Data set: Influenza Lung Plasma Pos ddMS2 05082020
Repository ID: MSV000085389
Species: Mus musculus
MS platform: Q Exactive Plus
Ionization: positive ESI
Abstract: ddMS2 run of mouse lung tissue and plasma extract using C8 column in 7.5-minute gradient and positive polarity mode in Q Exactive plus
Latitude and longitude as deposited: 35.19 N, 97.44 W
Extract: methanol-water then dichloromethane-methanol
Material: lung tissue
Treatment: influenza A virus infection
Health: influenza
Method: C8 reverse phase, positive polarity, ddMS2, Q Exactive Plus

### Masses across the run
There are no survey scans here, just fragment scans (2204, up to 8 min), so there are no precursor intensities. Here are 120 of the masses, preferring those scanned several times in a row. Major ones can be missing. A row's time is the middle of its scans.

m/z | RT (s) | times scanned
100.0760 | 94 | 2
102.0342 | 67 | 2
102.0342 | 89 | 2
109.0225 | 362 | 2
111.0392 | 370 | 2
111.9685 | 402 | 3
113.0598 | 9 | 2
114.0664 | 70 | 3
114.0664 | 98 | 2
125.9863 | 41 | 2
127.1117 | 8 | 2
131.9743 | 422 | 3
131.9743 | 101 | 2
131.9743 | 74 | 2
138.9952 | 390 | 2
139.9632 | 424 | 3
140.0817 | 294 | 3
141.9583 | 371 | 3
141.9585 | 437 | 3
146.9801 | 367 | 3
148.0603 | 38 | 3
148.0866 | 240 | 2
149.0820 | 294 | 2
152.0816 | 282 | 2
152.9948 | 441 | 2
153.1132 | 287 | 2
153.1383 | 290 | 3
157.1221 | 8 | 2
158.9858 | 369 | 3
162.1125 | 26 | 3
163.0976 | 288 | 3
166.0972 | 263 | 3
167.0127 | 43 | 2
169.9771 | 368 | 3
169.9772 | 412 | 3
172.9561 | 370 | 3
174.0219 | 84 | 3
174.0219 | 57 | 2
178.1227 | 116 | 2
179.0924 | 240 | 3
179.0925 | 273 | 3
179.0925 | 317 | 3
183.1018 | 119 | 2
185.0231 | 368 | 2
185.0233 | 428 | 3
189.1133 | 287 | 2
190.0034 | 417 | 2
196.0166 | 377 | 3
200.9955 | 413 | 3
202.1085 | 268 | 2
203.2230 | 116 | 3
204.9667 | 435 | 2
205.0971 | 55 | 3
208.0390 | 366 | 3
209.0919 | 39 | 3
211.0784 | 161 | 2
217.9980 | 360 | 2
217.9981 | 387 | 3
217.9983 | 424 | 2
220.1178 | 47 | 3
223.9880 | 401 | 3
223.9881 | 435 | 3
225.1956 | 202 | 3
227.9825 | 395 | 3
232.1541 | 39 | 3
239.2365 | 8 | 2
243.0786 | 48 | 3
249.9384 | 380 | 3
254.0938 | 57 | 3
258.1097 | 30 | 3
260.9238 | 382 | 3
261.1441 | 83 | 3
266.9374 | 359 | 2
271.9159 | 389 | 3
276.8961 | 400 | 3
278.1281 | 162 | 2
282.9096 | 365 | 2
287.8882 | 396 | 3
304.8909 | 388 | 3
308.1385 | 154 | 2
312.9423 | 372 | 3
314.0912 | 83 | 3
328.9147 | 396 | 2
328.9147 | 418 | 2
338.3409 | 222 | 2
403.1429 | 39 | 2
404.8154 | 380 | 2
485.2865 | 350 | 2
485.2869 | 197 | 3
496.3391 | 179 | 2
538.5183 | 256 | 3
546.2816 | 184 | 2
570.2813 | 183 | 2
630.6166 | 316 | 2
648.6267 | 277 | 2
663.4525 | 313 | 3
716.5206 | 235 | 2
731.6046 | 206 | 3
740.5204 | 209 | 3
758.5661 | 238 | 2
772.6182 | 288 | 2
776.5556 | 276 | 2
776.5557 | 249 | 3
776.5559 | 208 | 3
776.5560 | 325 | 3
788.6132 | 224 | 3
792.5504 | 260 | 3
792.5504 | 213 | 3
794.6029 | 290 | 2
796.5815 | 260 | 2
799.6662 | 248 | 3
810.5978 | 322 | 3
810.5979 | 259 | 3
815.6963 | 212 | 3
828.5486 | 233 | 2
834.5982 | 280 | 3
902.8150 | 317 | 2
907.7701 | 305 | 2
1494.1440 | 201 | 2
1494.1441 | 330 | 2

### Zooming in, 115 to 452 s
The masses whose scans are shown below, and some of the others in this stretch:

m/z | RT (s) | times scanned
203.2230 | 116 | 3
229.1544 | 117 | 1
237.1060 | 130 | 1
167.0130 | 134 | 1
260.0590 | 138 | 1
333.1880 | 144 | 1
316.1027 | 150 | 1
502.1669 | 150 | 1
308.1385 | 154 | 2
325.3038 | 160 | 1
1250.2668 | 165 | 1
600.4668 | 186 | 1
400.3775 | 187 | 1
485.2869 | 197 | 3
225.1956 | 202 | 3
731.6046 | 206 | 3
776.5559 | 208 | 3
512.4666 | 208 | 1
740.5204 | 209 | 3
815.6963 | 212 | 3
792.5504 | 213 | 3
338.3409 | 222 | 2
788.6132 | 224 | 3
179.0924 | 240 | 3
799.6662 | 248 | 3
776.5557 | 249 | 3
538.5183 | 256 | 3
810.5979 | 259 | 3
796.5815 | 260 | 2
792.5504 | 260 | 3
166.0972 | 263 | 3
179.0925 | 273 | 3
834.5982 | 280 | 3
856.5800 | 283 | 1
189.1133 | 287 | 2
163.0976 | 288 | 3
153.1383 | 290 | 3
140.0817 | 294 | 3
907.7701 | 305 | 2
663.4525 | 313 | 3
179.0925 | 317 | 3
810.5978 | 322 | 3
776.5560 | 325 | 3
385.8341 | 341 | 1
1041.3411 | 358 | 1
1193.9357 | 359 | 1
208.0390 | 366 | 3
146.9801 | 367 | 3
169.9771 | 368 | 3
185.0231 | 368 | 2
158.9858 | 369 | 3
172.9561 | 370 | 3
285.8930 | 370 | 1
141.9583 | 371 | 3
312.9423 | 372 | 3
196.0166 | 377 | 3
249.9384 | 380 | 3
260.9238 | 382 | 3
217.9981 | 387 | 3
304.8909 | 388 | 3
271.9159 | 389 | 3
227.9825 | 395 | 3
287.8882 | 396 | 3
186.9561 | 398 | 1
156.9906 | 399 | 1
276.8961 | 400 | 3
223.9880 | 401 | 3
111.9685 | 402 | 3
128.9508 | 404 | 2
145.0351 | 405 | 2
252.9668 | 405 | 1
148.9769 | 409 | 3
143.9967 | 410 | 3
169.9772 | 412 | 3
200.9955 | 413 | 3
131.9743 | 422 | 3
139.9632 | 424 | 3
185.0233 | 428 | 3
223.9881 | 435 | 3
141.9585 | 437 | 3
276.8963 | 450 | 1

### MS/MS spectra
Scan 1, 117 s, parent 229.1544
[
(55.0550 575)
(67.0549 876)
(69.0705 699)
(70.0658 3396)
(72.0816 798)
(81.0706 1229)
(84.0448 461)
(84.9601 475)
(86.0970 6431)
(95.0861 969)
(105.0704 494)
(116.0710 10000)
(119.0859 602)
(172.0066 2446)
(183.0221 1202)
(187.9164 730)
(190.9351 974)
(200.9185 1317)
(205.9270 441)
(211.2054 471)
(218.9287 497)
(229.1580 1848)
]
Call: Ion C11H21N2O3+, likely [M+H]+ of C11H20N2O3; structure open. (p = 0.85). Likely class: Carboxylic acids and derivatives.
Chance of each structure for C11H20N2O3 [M+H]+:
  Leucylproline, CC(C)CC(N)C(=O)N1CCCC1C(=O)O, p=0.21
  H-Ile-Pro-OH, CCC(C)C(N)C(=O)N1CCCC1C(=O)O, p=0.14
  something else, p=0.65
Peaks:
  m/z 229.1580 precursor
  m/z 119.0859 C9H11+
  m/z 116.0710 C5H10NO2+
  m/z 105.0704 C8H9+
  m/z 95.0861 C7H11+
  m/z 86.0970 C5H12N+
  m/z 84.0448 C4H6NO+
  m/z 81.0706 C6H9+
  m/z 72.0816 C4H10N+
  m/z 70.0658 C4H8N+
  m/z 69.0705 C5H9+
  m/z 67.0549 C5H7+
  m/z 55.0550 C4H7+

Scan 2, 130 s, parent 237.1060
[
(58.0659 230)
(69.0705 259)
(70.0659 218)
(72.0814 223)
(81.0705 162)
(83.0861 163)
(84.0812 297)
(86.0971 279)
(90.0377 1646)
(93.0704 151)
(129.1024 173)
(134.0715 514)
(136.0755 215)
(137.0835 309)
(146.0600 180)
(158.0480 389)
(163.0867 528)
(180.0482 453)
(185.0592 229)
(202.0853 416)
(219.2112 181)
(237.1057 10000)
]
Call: Ion C12H17N2OS+, likely [M+H]+ of C12H16N2OS; structure open. (p = 0.84).
Chance of each structure for C12H16N2OS [M+H]+:
  4-(5,6-dihydro-4H-1,3-thiazin-2-ylamino)-3,5-dimethylphenol, Cc1cc(O)cc(C)c1NC1=NCCCS1, p=0.07
  3-(5,6-dihydro-4H-1,3-thiazin-2-ylamino)-2,4-dimethylphenol, Cc1ccc(O)c(C)c1NC1=NCCCS1, p=0.04
  something else, p=0.89
Peaks:
  m/z 237.1057 precursor
  m/z 180.0482 C9H10NOS+
  m/z 163.0867 C9H11N2O+
  m/z 146.0600 C9H8NO+
  m/z 137.0835 C8H11NO+•
  m/z 136.0755 C8H10NO+
  m/z 129.1024 C6H13N2O+
  m/z 93.0704 C7H9+
  m/z 90.0377 C3H8NS+
  m/z 86.0971 C5H12N+
  m/z 84.0812 C5H10N+
  m/z 83.0861 C6H11+
  m/z 81.0705 C6H9+
  m/z 72.0814 C4H10N+
  m/z 70.0659 C4H8N+
  m/z 69.0705 C5H9+
  m/z 58.0659 C3H8N+

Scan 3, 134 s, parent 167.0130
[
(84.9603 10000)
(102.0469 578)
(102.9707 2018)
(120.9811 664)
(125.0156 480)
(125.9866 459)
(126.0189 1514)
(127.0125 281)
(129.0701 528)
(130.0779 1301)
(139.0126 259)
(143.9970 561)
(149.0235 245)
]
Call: Likely inorganic or metal-containing ion. (p = 0.80)

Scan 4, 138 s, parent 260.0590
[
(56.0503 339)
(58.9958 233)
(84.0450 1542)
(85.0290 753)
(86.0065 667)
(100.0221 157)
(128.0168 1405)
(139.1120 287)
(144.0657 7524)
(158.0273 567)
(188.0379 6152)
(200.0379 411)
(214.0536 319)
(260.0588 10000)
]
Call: Losses from the precursor: C5H8O4 to 128.0168. Formula candidates: C10H14NO5S+, score 0.72. Top candidate: [M+H]+ of C10H13NO5S. Under C10H14NO5S+: fragments: 214.0536 C9H12NO3S+, 200.0379 C8H10NO3S+, 188.0379 C7H10NO3S+, 158.0273 C6H8NO2S+, 144.0657 C6H10NO3+, 128.0168 C5H6NOS+, 86.0065 C3H4NS+, 85.0290 C4H5O2+, 84.0450 C4H6NO+, 56.0503 C3H6N+. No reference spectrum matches.

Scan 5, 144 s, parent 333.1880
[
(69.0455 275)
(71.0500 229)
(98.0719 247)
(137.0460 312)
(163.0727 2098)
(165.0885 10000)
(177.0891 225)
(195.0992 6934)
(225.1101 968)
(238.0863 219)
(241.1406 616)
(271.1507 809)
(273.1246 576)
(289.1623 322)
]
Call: Ion C12H25N6O5+, likely [M+H]+ of C12H24N6O5; structure open. (p = 0.87).
Chance of each structure for C12H24N6O5 [M+H]+:
  COCN(COC)c1nc(NCO)nc(N(COC)COC)n1, p=0.18
  COCNc1nc(N(CO)COC)nc(N(COC)COC)n1, p=0.16
  COCN(C)c1nc(N(CO)COC)nc(N(CO)COC)n1, p=0.06
  something else, p=0.60
Peaks:
  m/z 241.1406 C9H17N6O2+
  m/z 195.0992 C6H15N2O5+

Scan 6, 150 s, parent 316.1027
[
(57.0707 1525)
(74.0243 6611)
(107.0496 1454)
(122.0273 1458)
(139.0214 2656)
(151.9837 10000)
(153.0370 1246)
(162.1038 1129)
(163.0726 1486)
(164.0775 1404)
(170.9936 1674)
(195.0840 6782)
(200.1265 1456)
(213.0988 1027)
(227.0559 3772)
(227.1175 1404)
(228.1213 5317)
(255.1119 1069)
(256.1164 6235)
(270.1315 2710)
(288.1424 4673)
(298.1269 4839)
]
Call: Ion C14H22NO3S2+, likely [M+H]+ of C14H21NO3S2; structure open. (p = 0.85). Likely class: Carboxylic acids and derivatives. A better scan would help confirm this.
Peaks:
  m/z 255.1119 C13H21NS2+•
  m/z 227.0559 C11H15OS2+
  m/z 195.0840 C11H15OS+
  m/z 170.9936 C7H7OS2+
  m/z 162.1038 C11H14O+•
  m/z 153.0370 C8H9OS+
  m/z 151.9837 C3H6NO2S2+
  m/z 139.0214 C7H7OS+
  m/z 122.0273 C3H8NO2S+
  m/z 107.0496 C7H7O+
  m/z 74.0243 C2H4NO2+
  m/z 57.0707 C4H9+

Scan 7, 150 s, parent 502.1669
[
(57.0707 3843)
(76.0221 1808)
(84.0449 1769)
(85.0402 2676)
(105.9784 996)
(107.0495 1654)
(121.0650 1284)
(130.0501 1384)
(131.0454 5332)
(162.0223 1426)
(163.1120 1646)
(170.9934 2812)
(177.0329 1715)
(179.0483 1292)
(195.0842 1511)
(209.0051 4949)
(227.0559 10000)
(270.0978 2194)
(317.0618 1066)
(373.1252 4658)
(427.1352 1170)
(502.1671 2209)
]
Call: Losses from the precursor: C5H7NO3 to 373.1252. Fragments with one fitting formula: 130.0501 C5H8NO3+, 107.0495 C7H7O+, 85.0402 C3H5N2O+, 84.0449 C4H6NO+, 57.0707 C4H9+. Formula candidates: C20H28N3O12+, score 0.24; C21H24N7O8+, score 0.08. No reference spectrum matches.

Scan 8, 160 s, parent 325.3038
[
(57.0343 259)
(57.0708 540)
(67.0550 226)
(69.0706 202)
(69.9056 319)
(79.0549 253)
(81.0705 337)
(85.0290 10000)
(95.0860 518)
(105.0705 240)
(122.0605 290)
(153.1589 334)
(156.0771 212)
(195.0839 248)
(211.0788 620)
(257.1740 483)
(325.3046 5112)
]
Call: Fragments with one fitting formula: 95.0860 C7H11+, 85.0290 C4H5O2+, 57.0708 C4H9+. No confident formula. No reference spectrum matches.

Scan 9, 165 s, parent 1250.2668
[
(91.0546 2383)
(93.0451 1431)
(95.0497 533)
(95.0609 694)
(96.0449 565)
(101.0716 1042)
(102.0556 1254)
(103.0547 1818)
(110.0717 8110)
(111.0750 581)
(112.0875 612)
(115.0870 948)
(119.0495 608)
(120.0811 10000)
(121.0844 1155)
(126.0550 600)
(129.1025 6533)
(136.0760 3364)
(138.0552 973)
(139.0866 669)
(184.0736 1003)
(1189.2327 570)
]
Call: Fragments with one fitting formula: 120.0811 C8H10N+, 115.0870 C5H11N2O+, 110.0717 C5H8N3+, 103.0547 C8H7+, 102.0556 C4H8NO2+, 101.0716 C4H9N2O+, 96.0449 C5H6NO+, 95.0609 C5H7N2+, 95.0497 C6H7O+, 93.0451 C5H5N2+, 91.0546 C7H7+. No confident formula. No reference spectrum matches.

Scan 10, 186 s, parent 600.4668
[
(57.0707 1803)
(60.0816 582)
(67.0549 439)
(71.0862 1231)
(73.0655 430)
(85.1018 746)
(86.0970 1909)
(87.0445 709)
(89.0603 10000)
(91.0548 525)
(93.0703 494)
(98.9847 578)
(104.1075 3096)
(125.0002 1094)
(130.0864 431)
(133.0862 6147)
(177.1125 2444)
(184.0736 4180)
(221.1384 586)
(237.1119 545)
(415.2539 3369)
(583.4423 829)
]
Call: Fragments with one fitting formula: 104.1075 C5H14NO+, 91.0548 C7H7+, 89.0603 C4H9O2+, 87.0445 C4H7O2+, 86.0970 C5H12N+, 85.1018 C6H13+, 71.0862 C5H11+, 60.0816 C3H10N+, 57.0707 C4H9+. No confident formula. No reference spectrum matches.

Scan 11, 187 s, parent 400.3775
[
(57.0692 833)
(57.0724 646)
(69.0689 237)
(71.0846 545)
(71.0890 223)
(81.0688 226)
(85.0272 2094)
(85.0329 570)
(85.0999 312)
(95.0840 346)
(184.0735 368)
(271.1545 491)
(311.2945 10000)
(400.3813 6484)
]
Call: The ion is C24H50NO3+. (p = 0.98). Likely class: Fatty Acyls. A better scan would help confirm this.
Peaks:
  m/z 400.3813 precursor
  m/z 311.2945 C20H39O2+
  m/z 57.0692 C4H9+

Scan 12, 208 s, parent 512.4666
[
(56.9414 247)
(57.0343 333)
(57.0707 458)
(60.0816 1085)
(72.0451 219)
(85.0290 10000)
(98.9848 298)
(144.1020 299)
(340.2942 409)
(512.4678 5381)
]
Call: CAR 24:0, C31H61NO4, [M+H]+; acylcarnitine by its class-specific fragments.
Peaks:
  m/z 512.4678 precursor
  m/z 85.0290 C4H5O2+
  m/z 60.0816 C3H10N+
  m/z 57.0707 C4H9+

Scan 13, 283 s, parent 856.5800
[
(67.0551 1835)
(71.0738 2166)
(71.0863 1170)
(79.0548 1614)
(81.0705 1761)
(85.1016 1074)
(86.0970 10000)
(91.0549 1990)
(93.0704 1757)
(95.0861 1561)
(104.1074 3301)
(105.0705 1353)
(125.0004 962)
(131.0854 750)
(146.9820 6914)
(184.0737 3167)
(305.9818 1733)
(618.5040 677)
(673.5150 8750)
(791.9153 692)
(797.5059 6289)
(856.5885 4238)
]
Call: Ion C48H84NNaO8P+, likely [M+Na]+ of C48H84NO8P; structure open. (p = 0.89). Likely class: Glycerophospholipids.
Peaks:
  m/z 856.5885 precursor
  m/z 146.9820 C2H5NaO4P+
  m/z 131.0854 C10H11+
  m/z 105.0705 C8H9+
  m/z 104.1074 C5H14NO+
  m/z 95.0861 C7H11+
  m/z 93.0704 C7H9+
  m/z 91.0549 C7H7+
  m/z 86.0970 C5H12N+
  m/z 85.1016 C6H13+
  m/z 81.0705 C6H9+
  m/z 79.0548 C6H7+
  m/z 71.0863 C5H11+
  m/z 67.0551 C5H7+

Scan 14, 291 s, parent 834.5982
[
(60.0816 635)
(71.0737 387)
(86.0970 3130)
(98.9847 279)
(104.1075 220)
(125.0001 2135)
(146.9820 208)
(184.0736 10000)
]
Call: Appears at about the same time as scan 13, and the two masses fit one molecule, C48H84NO8P, as [M+Na]+ there and [M+H]+ here. [M+H]+ of PC 40:6, C48H84NO8P. (p = 0.99).
Peaks:
  m/z 184.0736 C5H15NO4P+
  m/z 125.0001 C2H6O4P+
  m/z 86.0970 C5H12N+
  m/z 60.0816 C3H10N+

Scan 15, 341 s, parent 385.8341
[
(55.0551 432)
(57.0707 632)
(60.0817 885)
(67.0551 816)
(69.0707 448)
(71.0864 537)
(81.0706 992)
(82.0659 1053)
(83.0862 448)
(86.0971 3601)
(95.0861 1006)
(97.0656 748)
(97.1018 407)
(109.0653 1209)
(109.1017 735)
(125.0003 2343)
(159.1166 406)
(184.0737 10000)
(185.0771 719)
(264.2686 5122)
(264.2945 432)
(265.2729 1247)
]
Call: Fragments with one fitting formula: 109.1017 C8H13+, 109.0653 C7H9O+, 97.0656 C6H9O+, 95.0861 C7H11+, 86.0971 C5H12N+, 82.0659 C5H8N+, 81.0706 C6H9+, 71.0864 C5H11+, 67.0551 C5H7+, 60.0817 C3H10N+, 57.0707 C4H9+. No confident formula. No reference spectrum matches.

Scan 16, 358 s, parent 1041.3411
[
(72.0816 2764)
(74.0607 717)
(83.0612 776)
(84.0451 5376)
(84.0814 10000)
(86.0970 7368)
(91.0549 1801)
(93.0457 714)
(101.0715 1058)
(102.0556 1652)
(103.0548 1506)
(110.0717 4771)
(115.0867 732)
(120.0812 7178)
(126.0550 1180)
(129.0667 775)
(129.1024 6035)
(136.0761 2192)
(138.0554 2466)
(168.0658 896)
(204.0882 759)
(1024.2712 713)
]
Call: Fragments with one fitting formula: 138.0554 C7H8NO2+, 129.0667 C5H9N2O2+, 120.0812 C8H10N+, 115.0867 C5H11N2O+, 110.0717 C5H8N3+, 103.0548 C8H7+, 102.0556 C4H8NO2+, 101.0715 C4H9N2O+, 93.0457 C5H5N2+, 91.0549 C7H7+, 86.0970 C5H12N+, 84.0814 C5H10N+, 84.0451 C4H6NO+, 83.0612 C4H7N2+, 74.0607 C3H8NO+, 72.0816 C4H10N+. No confident formula. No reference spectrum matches.

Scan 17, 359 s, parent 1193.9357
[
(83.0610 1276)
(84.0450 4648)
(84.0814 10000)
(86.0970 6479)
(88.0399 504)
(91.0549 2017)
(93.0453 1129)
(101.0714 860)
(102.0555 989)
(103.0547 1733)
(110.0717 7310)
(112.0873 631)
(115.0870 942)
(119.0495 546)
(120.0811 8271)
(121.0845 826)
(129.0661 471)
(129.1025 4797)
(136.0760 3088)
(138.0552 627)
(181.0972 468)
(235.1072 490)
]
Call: Fragments with one fitting formula: 120.0811 C8H10N+, 115.0870 C5H11N2O+, 112.0873 C5H10N3+, 110.0717 C5H8N3+, 103.0547 C8H7+, 102.0555 C4H8NO2+, 101.0714 C4H9N2O+, 93.0453 C5H5N2+, 91.0549 C7H7+, 88.0399 C3H6NO2+, 86.0970 C5H12N+, 84.0814 C5H10N+, 84.0450 C4H6NO+, 83.0610 C4H7N2+. No confident formula. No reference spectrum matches.

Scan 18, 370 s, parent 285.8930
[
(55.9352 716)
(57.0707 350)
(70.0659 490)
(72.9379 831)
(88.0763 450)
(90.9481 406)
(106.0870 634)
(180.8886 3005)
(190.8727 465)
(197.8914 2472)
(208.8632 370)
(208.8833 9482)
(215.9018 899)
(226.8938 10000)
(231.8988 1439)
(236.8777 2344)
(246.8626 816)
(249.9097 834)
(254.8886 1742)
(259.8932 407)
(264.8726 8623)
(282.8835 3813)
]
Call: Likely inorganic or metal-containing ion. (p = 0.80)

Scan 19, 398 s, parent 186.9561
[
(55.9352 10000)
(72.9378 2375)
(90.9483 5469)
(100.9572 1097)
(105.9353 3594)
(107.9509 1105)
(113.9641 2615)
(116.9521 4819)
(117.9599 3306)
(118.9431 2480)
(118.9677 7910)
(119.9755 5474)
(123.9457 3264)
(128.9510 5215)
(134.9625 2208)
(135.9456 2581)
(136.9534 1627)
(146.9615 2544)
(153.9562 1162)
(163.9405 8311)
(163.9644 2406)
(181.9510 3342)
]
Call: Likely inorganic or metal-containing ion. (p = 0.80)

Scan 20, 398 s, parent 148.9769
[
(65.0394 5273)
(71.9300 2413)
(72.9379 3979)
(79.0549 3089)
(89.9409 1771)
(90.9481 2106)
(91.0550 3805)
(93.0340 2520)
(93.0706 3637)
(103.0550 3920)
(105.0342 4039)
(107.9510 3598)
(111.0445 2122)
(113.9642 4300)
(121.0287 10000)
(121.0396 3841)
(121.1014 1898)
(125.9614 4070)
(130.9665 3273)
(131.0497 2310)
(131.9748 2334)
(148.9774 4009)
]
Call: Likely inorganic or metal-containing ion. A better scan would help confirm this. (p = 0.78)

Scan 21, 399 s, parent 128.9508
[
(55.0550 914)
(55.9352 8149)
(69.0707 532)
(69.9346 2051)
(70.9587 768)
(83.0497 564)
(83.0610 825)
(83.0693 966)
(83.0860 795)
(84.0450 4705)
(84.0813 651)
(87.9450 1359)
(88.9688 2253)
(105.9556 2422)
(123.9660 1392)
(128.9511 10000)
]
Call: Tentative composition C2H3Cl2O2+. Some main peaks are unassigned, so the spectrum may be mixed.

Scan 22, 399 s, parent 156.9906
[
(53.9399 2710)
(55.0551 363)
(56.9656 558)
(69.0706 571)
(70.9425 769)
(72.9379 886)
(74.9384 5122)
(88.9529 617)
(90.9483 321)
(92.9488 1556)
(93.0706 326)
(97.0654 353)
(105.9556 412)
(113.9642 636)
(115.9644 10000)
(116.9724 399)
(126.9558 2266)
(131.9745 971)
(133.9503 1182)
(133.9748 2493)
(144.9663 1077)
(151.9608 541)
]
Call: Likely inorganic or metal-containing ion. (p = 0.80)

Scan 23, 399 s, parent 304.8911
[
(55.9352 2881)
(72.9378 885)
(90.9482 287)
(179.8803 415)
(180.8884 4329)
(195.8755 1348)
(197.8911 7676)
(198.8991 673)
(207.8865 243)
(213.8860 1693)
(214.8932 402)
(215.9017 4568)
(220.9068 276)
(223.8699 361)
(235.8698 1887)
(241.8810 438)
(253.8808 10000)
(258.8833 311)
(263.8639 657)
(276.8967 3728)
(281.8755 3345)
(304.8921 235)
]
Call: Likely inorganic or metal-containing ion. (p = 0.80)

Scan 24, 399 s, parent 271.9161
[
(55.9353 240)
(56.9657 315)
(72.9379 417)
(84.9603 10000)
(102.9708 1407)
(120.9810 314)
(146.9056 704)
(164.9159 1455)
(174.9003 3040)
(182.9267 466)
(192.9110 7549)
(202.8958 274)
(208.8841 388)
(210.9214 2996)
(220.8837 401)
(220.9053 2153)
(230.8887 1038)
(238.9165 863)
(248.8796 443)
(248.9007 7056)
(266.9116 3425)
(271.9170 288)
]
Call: Likely inorganic or metal-containing ion. (p = 0.80)

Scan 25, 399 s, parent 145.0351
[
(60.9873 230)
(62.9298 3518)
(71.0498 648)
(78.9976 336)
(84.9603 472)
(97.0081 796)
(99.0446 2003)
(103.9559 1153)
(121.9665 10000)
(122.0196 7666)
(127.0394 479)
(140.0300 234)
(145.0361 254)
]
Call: No confident formula. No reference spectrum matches.

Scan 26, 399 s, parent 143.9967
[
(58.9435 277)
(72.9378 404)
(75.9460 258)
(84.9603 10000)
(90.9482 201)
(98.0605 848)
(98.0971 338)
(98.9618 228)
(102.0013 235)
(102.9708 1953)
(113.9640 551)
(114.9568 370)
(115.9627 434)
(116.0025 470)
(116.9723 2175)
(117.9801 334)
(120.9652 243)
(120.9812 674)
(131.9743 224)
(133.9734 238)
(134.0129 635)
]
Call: Likely inorganic or metal-containing ion. (p = 0.80)

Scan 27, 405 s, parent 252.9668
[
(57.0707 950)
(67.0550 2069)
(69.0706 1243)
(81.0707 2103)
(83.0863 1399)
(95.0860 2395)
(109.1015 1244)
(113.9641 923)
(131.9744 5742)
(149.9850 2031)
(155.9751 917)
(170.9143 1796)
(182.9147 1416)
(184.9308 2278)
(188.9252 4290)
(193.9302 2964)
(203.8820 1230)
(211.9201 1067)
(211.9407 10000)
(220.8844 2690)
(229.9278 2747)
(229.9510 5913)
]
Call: Likely inorganic or metal-containing ion. (p = 0.80)

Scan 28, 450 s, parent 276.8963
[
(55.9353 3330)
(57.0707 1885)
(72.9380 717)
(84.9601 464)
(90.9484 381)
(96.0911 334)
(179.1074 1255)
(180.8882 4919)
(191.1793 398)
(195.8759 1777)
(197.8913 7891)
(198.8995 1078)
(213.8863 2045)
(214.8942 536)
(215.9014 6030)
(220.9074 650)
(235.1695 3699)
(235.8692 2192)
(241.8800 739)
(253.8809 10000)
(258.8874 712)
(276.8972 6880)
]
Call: Likely inorganic or metal-containing ion. (p = 0.80)

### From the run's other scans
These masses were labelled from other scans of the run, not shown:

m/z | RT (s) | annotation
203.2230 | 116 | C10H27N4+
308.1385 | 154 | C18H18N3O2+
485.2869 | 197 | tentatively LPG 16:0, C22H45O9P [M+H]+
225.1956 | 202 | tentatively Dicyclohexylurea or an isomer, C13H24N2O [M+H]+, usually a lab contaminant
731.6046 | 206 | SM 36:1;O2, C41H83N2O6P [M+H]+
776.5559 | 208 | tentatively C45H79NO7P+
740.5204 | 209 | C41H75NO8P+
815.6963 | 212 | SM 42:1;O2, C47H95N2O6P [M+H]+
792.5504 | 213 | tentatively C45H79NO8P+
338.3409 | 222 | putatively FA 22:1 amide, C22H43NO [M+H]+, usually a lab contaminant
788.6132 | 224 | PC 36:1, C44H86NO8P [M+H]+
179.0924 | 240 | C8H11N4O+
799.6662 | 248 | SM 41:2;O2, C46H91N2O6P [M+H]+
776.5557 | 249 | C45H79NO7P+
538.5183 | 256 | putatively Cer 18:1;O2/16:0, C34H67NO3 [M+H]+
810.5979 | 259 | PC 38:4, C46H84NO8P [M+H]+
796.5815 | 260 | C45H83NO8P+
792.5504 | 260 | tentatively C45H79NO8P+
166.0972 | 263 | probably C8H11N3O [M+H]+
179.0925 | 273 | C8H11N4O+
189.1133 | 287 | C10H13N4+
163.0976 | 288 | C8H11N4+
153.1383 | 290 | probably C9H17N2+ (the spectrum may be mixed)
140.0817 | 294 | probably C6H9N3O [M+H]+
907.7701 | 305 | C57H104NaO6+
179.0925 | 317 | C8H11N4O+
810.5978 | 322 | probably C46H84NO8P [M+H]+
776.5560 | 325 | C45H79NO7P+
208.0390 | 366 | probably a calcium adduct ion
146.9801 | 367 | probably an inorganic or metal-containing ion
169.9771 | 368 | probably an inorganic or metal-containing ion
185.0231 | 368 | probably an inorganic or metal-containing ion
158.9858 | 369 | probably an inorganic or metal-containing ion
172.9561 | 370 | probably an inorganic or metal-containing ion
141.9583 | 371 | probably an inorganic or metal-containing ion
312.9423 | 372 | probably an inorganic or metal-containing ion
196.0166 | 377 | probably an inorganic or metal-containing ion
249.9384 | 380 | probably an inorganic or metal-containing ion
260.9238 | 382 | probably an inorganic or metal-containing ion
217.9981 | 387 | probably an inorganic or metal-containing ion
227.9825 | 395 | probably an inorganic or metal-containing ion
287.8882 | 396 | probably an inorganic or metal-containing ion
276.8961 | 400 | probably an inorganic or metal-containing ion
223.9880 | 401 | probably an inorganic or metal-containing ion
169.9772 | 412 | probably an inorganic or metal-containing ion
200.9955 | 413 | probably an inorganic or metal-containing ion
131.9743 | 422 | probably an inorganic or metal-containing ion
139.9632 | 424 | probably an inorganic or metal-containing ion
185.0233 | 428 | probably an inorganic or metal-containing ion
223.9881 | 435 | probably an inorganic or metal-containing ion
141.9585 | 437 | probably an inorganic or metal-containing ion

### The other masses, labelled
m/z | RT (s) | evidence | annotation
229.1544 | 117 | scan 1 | probably C11H20N2O3 [M+H]+
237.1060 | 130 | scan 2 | probably C12H16N2OS [M+H]+
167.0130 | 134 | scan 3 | probably an inorganic or metal-containing ion
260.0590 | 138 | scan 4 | unassigned
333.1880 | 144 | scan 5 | probably C12H24N6O5 [M+H]+
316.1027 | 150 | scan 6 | probably C14H21NO3S2 [M+H]+
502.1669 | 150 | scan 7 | unassigned
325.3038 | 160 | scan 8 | unassigned
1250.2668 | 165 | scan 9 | unassigned
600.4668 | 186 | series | likely an ethoxylated polymer, in a series with steps of C2H4O
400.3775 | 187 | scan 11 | probably C24H50NO3+
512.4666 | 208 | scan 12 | CAR 24:0, C31H61NO4 [M+H]+
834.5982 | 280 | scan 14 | PC 40:6, C48H84NO8P [M+H]+
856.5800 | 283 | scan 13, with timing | probably [M+Na]+ of the molecule that gives 834.5982 (PC 40:6)
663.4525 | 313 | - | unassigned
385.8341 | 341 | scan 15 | unassigned
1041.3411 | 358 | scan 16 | unassigned
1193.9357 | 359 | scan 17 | unassigned
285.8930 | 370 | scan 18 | probably an inorganic or metal-containing ion
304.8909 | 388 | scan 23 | probably an inorganic or metal-containing ion
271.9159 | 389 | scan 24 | probably an inorganic or metal-containing ion
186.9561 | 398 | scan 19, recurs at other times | probably an inorganic or metal-containing ion (perhaps background, or a peak's tail)
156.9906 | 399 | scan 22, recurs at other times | probably an inorganic or metal-containing ion (perhaps background, or a peak's tail)
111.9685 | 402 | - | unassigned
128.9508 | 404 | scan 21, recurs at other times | tentatively C2H3Cl2O2+ (the spectrum may be mixed) (perhaps background, or a peak's tail)
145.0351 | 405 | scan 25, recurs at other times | unassigned (perhaps background, or a peak's tail)
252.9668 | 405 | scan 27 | probably an inorganic or metal-containing ion
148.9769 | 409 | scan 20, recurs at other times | probably an inorganic or metal-containing ion (perhaps background, or a peak's tail)
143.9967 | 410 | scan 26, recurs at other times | probably an inorganic or metal-containing ion (perhaps background, or a peak's tail)
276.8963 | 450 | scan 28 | probably an inorganic or metal-containing ion

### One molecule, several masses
- At 280 s, 2 masses probably come from one molecule, PC 40:6 (C48H84NO8P): 834.5982 [M+H]+ and 856.5800 [M+Na]+.